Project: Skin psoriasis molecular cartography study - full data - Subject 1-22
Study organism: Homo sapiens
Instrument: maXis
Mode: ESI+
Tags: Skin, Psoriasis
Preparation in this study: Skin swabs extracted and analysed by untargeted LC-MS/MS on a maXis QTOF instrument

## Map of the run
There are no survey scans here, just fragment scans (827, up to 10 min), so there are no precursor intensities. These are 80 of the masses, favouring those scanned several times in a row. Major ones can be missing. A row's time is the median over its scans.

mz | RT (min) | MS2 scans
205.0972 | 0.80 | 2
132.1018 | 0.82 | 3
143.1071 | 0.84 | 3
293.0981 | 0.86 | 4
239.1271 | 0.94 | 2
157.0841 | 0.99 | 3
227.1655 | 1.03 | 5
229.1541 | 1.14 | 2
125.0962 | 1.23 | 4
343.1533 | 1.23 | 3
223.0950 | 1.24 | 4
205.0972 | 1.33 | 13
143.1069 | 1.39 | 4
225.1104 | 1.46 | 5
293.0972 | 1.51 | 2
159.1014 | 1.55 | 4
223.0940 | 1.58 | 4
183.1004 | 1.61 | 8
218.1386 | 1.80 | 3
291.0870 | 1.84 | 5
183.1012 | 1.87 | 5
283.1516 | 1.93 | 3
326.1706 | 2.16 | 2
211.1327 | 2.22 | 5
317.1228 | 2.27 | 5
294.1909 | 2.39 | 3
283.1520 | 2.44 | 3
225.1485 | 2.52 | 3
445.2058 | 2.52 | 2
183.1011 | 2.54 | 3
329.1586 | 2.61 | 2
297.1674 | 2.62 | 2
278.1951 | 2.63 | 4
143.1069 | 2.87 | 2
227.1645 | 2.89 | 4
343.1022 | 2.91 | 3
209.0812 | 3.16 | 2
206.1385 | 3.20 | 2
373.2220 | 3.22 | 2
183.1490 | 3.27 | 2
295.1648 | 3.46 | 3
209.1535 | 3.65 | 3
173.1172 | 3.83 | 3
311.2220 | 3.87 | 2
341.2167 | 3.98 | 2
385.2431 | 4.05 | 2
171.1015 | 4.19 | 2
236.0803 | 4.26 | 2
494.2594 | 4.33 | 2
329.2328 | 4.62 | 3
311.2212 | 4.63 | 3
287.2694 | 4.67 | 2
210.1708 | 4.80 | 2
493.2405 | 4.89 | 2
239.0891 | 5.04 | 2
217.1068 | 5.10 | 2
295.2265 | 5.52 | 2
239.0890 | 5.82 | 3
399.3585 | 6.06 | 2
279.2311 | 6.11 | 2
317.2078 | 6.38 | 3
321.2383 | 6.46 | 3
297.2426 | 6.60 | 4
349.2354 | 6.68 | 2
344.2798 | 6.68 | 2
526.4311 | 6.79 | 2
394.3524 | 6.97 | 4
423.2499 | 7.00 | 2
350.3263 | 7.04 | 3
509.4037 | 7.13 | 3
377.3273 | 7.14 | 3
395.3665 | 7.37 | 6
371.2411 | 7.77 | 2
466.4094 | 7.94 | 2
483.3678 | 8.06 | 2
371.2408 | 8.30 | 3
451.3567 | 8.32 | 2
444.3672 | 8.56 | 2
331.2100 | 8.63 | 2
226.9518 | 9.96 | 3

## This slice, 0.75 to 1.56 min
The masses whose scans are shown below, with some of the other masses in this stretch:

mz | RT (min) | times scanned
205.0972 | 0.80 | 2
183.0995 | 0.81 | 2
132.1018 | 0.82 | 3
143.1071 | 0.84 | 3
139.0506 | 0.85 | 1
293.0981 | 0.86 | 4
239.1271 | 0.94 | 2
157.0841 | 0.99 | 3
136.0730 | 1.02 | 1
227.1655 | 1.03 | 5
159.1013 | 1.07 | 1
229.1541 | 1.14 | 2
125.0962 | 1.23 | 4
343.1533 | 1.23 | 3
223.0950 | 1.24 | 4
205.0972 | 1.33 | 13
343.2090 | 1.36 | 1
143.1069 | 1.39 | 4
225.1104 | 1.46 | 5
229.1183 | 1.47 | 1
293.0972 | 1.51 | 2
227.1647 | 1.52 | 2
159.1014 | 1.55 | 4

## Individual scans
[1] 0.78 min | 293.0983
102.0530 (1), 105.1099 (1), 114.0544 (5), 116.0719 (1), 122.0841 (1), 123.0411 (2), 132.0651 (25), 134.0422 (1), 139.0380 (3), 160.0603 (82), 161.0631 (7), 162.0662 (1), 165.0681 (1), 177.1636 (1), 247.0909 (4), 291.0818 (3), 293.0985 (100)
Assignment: EDTA, O=C(O)CN(CCN(CC(=O)O)CC(=O)O)CC(=O)O; C10H16N2O8, [M+H]+. No standard was run. Class: Carboxylic acids and derivatives.
Assigned peaks:
  114.0544 C5H8NO2+ loss of C5H9NO6
  132.0651 C5H10NO3+ loss of C5H7NO5
  139.0380 C7H7O3+ loss of C3H10N2O5
  160.0603 C6H10NO4+ (*CCN(CC(=O)O)CC(=O)O)
  247.0909 C9H15N2O6+ loss of CH2O2
  293.0985 C10H17N2O8+ (precursor)
Structure candidates for C10H16N2O8 [M+H]+, most likely first:
  EDTA, O=C(O)CN(CCN(CC(=O)O)CC(=O)O)CC(=O)O, p=0.93
  something else, p=0.07

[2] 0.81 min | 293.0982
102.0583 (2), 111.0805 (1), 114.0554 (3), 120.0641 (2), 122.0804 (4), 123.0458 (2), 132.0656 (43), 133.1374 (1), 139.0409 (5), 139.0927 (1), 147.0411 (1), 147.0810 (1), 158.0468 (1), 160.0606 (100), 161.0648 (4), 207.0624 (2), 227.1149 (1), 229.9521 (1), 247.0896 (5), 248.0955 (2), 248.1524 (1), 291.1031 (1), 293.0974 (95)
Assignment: EDTA, O=C(O)CN(CCN(CC(=O)O)CC(=O)O)CC(=O)O; C10H16N2O8, [M+H]+. No standard was run. Class: Carboxylic acids and derivatives.
Assigned peaks:
  132.0656 C5H10NO3+ loss of C5H7NO5
  160.0606 C6H10NO4+ (*CCN(CC(=O)O)CC(=O)O)
  293.0974 C10H17N2O8+ (precursor)
Structure candidates for C10H16N2O8 [M+H]+, most likely first:
  EDTA, O=C(O)CN(CCN(CC(=O)O)CC(=O)O)CC(=O)O, p=0.93
  something else, p=0.07

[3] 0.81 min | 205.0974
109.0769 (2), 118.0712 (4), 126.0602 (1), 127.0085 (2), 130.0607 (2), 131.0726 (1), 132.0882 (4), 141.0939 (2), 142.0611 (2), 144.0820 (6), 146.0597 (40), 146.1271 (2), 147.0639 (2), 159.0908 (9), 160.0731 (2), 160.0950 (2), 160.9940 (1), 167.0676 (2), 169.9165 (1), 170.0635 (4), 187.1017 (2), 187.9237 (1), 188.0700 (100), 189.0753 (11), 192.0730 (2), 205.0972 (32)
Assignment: [M+H]+, C11H12N2O2, [nH]1cc(CC(N)C(=O)O)c2ccccc12, Tryptophan [level 2] Alternative with the same formula: O=C(O)CNCc1c[nH]c2ccccc12. Belongs to Indoles and derivatives.
Assigned peaks:
  146.0597 C9H8NO+ loss of C2H5NO
  188.0700 C11H10NO2+ loss of NH3
  205.0972 C11H13N2O2+ (precursor)

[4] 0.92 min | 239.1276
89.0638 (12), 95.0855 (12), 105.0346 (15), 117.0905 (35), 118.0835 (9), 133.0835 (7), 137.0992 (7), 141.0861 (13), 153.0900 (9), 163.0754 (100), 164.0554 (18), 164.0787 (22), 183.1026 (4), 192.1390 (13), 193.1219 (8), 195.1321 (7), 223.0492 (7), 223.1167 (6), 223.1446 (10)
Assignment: Ion C13H19O4+, likely [M+H]+ of C13H18O4; structure open. Class: Benzene and substituted derivatives.
Assigned peaks:
  95.0855 C7H11+ loss of C6H8O4
  105.0346 C7H5O+ loss of C6H14O3
  117.0905 C6H13O2+ loss of C7H6O2
  153.0900 C9H13O2+ loss of C4H6O2
  163.0754 C10H11O2+ loss of C3H8O2
  183.1026 C10H15O3+ loss of C3H4O
  193.1219 C12H17O2+ loss of CH2O2
Structure candidates for C13H18O4 [M+H]+, most likely first:
  1-(2-hydroxypropoxy)propan-2-yl benzoate, CC(O)COCC(C)OC(=O)c1ccccc1, p=0.35
  1-(1-hydroxypropan-2-yloxy)propan-2-yl benzoate, CC(CO)OCC(C)OC(=O)c1ccccc1, p=0.08
  something else, p=0.57

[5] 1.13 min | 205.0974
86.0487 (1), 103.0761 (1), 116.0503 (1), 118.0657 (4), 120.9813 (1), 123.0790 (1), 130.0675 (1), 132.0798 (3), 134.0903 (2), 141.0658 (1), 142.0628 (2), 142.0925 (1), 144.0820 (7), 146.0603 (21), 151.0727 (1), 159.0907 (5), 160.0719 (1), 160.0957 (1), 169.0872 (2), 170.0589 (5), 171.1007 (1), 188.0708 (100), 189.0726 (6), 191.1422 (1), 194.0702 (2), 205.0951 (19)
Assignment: [M+H]+, C11H12N2O2, NC(Cc1c[nH]c2ccccc12)C(=O)O, Tryptophan [level 2] Could also be O=C(O)CNCc1c[nH]c2ccccc12. Belongs to Organoheterocyclic compounds > Indoles and derivatives.
Assigned peaks:
  118.0657 C8H8N+ loss of C3H5NO2
  132.0798 C9H10N+ loss of C2H3NO2
  146.0603 C9H8NO+ loss of C2H5NO
  159.0907 C10H11N2+ loss of CH2O2
  170.0589 C11H8NO+ loss of H2O + NH3
  188.0708 C11H10NO2+ loss of NH3
  205.0951 C11H13N2O2+ (precursor)

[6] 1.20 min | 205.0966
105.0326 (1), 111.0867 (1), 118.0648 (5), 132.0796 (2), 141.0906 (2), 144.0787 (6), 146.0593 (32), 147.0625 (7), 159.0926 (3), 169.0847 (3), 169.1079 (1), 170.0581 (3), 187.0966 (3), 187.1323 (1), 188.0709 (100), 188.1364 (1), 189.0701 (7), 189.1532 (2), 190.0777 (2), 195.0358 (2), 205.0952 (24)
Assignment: [M+H]+ of Tryptophan (C11H12N2O2); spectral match. NC(Cc1c[nH]c2ccccc12)C(=O)O Ambiguous: O=C(O)CNCc1c[nH]c2ccccc12 fits too.
Assigned peaks:
  118.0648 C8H8N+ loss of C3H5NO2
  132.0796 C9H10N+ loss of C2H3NO2
  146.0593 C9H8NO+ loss of C2H5NO
  159.0926 C10H11N2+ loss of CH2O2
  188.0709 C11H10NO2+ loss of NH3
  205.0952 C11H13N2O2+ (precursor)

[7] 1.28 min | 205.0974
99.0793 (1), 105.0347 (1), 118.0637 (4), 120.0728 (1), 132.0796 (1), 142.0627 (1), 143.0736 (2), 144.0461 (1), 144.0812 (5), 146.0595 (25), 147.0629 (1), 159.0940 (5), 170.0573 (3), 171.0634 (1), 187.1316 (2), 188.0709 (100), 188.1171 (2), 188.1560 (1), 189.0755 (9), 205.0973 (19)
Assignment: C11H12N2O2, seen as [M+H]+. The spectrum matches Tryptophan, NC(Cc1c[nH]c2ccccc12)C(=O)O (MSI level 2). Ambiguous: O=C(O)CNCc1c[nH]c2ccccc12 fits too.
Assigned peaks:
  132.0796 C9H10N+ loss of C2H3NO2
  144.0812 C10H10N+ loss of CH3NO2
  146.0595 C9H8NO+ loss of C2H5NO
  188.0709 C11H10NO2+ loss of NH3
  205.0973 C11H13N2O2+ (precursor)

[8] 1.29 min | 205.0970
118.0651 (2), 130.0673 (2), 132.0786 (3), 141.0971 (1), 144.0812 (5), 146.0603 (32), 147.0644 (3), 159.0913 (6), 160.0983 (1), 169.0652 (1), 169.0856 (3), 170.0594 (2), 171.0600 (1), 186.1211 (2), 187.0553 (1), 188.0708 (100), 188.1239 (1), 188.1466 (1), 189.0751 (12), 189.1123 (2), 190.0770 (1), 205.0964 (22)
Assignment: Tryptophan, C11H12N2O2, [M+H]+, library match (level 2). SMILES NC(Cc1c[nH]c2ccccc12)C(=O)O The isomer O=C(O)CNCc1c[nH]c2ccccc12 fits about as well.
Assigned peaks:
  118.0651 C8H8N+ loss of C3H5NO2
  144.0812 C10H10N+ loss of CH3NO2
  146.0603 C9H8NO+ loss of C2H5NO
  159.0913 C10H11N2+ loss of CH2O2
  170.0594 C11H8NO+ loss of H2O + NH3
  188.0708 C11H10NO2+ loss of NH3
  205.0964 C11H13N2O2+ (precursor)

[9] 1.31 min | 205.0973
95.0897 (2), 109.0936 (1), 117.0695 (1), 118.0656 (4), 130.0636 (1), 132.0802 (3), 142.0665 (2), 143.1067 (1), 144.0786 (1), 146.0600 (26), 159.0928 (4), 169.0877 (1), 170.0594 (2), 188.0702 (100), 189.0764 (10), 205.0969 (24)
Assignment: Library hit: Tryptophan; C11H12N2O2; [M+H]+; C(=O)(O)C(N)Cc1c[nH]c2ccccc12. The spectrum does not separate it from O=C(O)CNCc1c[nH]c2ccccc12. (Indoles and derivatives).
Assigned peaks:
  118.0656 C8H8N+ loss of C3H5NO2
  132.0802 C9H10N+ loss of C2H3NO2
  146.0600 C9H8NO+ loss of C2H5NO
  159.0928 C10H11N2+ loss of CH2O2
  170.0594 C11H8NO+ loss of H2O + NH3
  188.0702 C11H10NO2+ loss of NH3
  205.0969 C11H13N2O2+ (precursor)

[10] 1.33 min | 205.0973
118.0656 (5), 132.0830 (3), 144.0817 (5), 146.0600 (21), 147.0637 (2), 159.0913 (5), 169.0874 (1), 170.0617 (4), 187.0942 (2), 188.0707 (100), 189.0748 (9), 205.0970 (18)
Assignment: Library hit: Tryptophan; C11H12N2O2; [M+H]+; NC(Cc1c[nH]c2ccccc12)C(=O)O. Alternative with the same formula: O=C(O)CNCc1c[nH]c2ccccc12. Belongs to Organoheterocyclic compounds / Indoles and derivatives.
Assigned peaks:
  118.0656 C8H8N+ loss of C3H5NO2
  144.0817 C10H10N+ loss of CH3NO2
  146.0600 C9H8NO+ loss of C2H5NO
  159.0913 C10H11N2+ loss of CH2O2
  188.0707 C11H10NO2+ loss of NH3
  205.0970 C11H13N2O2+ (precursor)

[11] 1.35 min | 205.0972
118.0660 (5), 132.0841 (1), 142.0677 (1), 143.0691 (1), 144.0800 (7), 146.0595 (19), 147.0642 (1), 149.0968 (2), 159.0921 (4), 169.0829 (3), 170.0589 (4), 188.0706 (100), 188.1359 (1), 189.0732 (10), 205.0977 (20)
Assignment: [M+H]+ of Tryptophan (C11H12N2O2); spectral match. c1cccc2[nH]cc(CC(N)C(=O)O)c12 Alternative with the same formula: O=C(O)CNCc1c[nH]c2ccccc12.
Assigned peaks:
  118.0660 C8H8N+ loss of C3H5NO2
  144.0800 C10H10N+ loss of CH3NO2
  146.0595 C9H8NO+ loss of C2H5NO
  159.0921 C10H11N2+ loss of CH2O2
  170.0589 C11H8NO+ loss of H2O + NH3
  188.0706 C11H10NO2+ loss of NH3
  205.0977 C11H13N2O2+ (precursor)

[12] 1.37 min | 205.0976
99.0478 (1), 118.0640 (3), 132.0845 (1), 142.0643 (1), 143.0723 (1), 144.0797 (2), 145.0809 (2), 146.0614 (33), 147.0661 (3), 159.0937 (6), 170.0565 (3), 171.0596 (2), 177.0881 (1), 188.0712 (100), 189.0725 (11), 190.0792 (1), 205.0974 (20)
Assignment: Neutral formula C11H12N2O2 ([M+H]+); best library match Tryptophan, SMILES NC(Cc1c[nH]c2ccccc12)C(=O)O. Could also be O=C(O)CNCc1c[nH]c2ccccc12.
Assigned peaks:
  118.0640 C8H8N+ loss of C3H5NO2
  144.0797 C10H10N+ loss of CH3NO2
  188.0712 C11H10NO2+ loss of NH3
  205.0974 C11H13N2O2+ (precursor)

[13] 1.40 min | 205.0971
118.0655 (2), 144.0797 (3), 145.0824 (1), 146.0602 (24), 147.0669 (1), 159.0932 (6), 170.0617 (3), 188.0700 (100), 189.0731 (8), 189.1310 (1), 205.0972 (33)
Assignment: [M+H]+ of Tryptophan (C11H12N2O2); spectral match. NC(Cc1c[nH]c2ccccc12)C(=O)O The spectrum does not separate it from O=C(O)CNCc1c[nH]c2ccccc12. Compound class: Organoheterocyclic compounds / Indoles and derivatives.
Assigned peaks:
  118.0655 C8H8N+ loss of C3H5NO2
  144.0797 C10H10N+ loss of CH3NO2
  146.0602 C9H8NO+ loss of C2H5NO
  188.0700 C11H10NO2+ loss of NH3
  205.0972 C11H13N2O2+ (precursor)

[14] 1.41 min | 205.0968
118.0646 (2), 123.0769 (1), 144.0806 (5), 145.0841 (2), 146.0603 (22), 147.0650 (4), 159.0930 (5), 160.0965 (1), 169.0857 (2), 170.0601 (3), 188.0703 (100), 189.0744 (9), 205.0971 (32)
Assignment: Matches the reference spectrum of Tryptophan. Formula C11H12N2O2, ion [M+H]+, structure NC(Cc1c[nH]c2ccccc12)C(=O)O. Could also be O=C(O)CNCc1c[nH]c2ccccc12.
Assigned peaks:
  118.0646 C8H8N+ loss of C3H5NO2
  144.0806 C10H10N+ loss of CH3NO2
  146.0603 C9H8NO+ loss of C2H5NO
  170.0601 C11H8NO+ loss of H2O + NH3
  188.0703 C11H10NO2+ loss of NH3
  205.0971 C11H13N2O2+ (precursor)

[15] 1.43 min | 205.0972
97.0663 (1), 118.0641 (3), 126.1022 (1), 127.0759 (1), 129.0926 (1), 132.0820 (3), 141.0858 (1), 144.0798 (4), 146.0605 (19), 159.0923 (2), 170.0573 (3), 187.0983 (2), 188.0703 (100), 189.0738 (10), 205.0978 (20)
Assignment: Tryptophan, C11H12N2O2, [M+H]+, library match (level 2). SMILES NC(Cc1c[nH]c2ccccc12)C(=O)O The spectrum does not separate it from O=C(O)CNCc1c[nH]c2ccccc12.
Assigned peaks:
  118.0641 C8H8N+ loss of C3H5NO2
  144.0798 C10H10N+ loss of CH3NO2
  146.0605 C9H8NO+ loss of C2H5NO
  159.0923 C10H11N2+ loss of CH2O2
  188.0703 C11H10NO2+ loss of NH3
  205.0978 C11H13N2O2+ (precursor)

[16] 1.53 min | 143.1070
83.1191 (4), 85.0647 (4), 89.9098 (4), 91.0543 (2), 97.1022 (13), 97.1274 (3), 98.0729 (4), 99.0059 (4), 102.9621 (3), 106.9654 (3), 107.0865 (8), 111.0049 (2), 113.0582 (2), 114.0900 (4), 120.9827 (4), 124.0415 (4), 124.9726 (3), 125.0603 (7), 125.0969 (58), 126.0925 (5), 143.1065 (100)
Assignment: Ion C8H15O2+, likely [M+H]+ of C8H14O2; structure open. This scan alone may not settle the call.
Assigned peaks:
  85.0647 C5H9O+ loss of C3H6O
  97.1022 C7H13+ loss of CH2O2
  107.0865 C8H11+ loss of 2 H2O
  125.0969 C8H13O+ loss of H2O
  143.1065 C8H15O2+ (precursor)
Structure candidates for C8H14O2 [M+H]+, most likely first:
  CCCC1CCCC(=O)O1, p=0.20
  2-hydroxy-2,5,5-trimethylcyclopentan-1-one, CC1(C)CCC(C)(O)C1=O, p=0.04
  gamma-Octanolactone, CCCCC1CCC(=O)O1, p=0.03
  3,6-Octanedione, CCC(=O)CCC(=O)CC, p=0.03
  something else, p=0.70

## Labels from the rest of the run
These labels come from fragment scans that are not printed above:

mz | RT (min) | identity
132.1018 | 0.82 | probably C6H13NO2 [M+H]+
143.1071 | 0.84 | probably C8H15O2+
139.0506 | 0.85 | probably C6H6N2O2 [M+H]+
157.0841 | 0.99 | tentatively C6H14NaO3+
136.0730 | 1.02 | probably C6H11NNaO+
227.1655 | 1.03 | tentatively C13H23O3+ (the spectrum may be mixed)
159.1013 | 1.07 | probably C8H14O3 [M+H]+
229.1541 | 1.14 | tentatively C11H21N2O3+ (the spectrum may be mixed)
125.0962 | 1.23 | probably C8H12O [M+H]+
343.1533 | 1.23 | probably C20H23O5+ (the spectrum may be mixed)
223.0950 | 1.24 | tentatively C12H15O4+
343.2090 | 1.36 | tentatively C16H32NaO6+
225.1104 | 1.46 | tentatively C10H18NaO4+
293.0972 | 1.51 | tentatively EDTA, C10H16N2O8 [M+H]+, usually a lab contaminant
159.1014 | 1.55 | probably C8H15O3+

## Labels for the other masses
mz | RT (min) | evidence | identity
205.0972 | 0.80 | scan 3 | putatively Tryptophan or an isomer, C11H12N2O2 [M+H]+
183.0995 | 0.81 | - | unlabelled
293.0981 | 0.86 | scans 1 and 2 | EDTA, C10H16N2O8 [M+H]+, usually a lab contaminant
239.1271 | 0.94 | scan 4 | probably C13H18O4 [M+H]+
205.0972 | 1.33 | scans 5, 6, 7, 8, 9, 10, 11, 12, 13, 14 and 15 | putatively Tryptophan or an isomer, C11H12N2O2 [M+H]+
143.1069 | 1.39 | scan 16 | probably C8H14O2 [M+H]+
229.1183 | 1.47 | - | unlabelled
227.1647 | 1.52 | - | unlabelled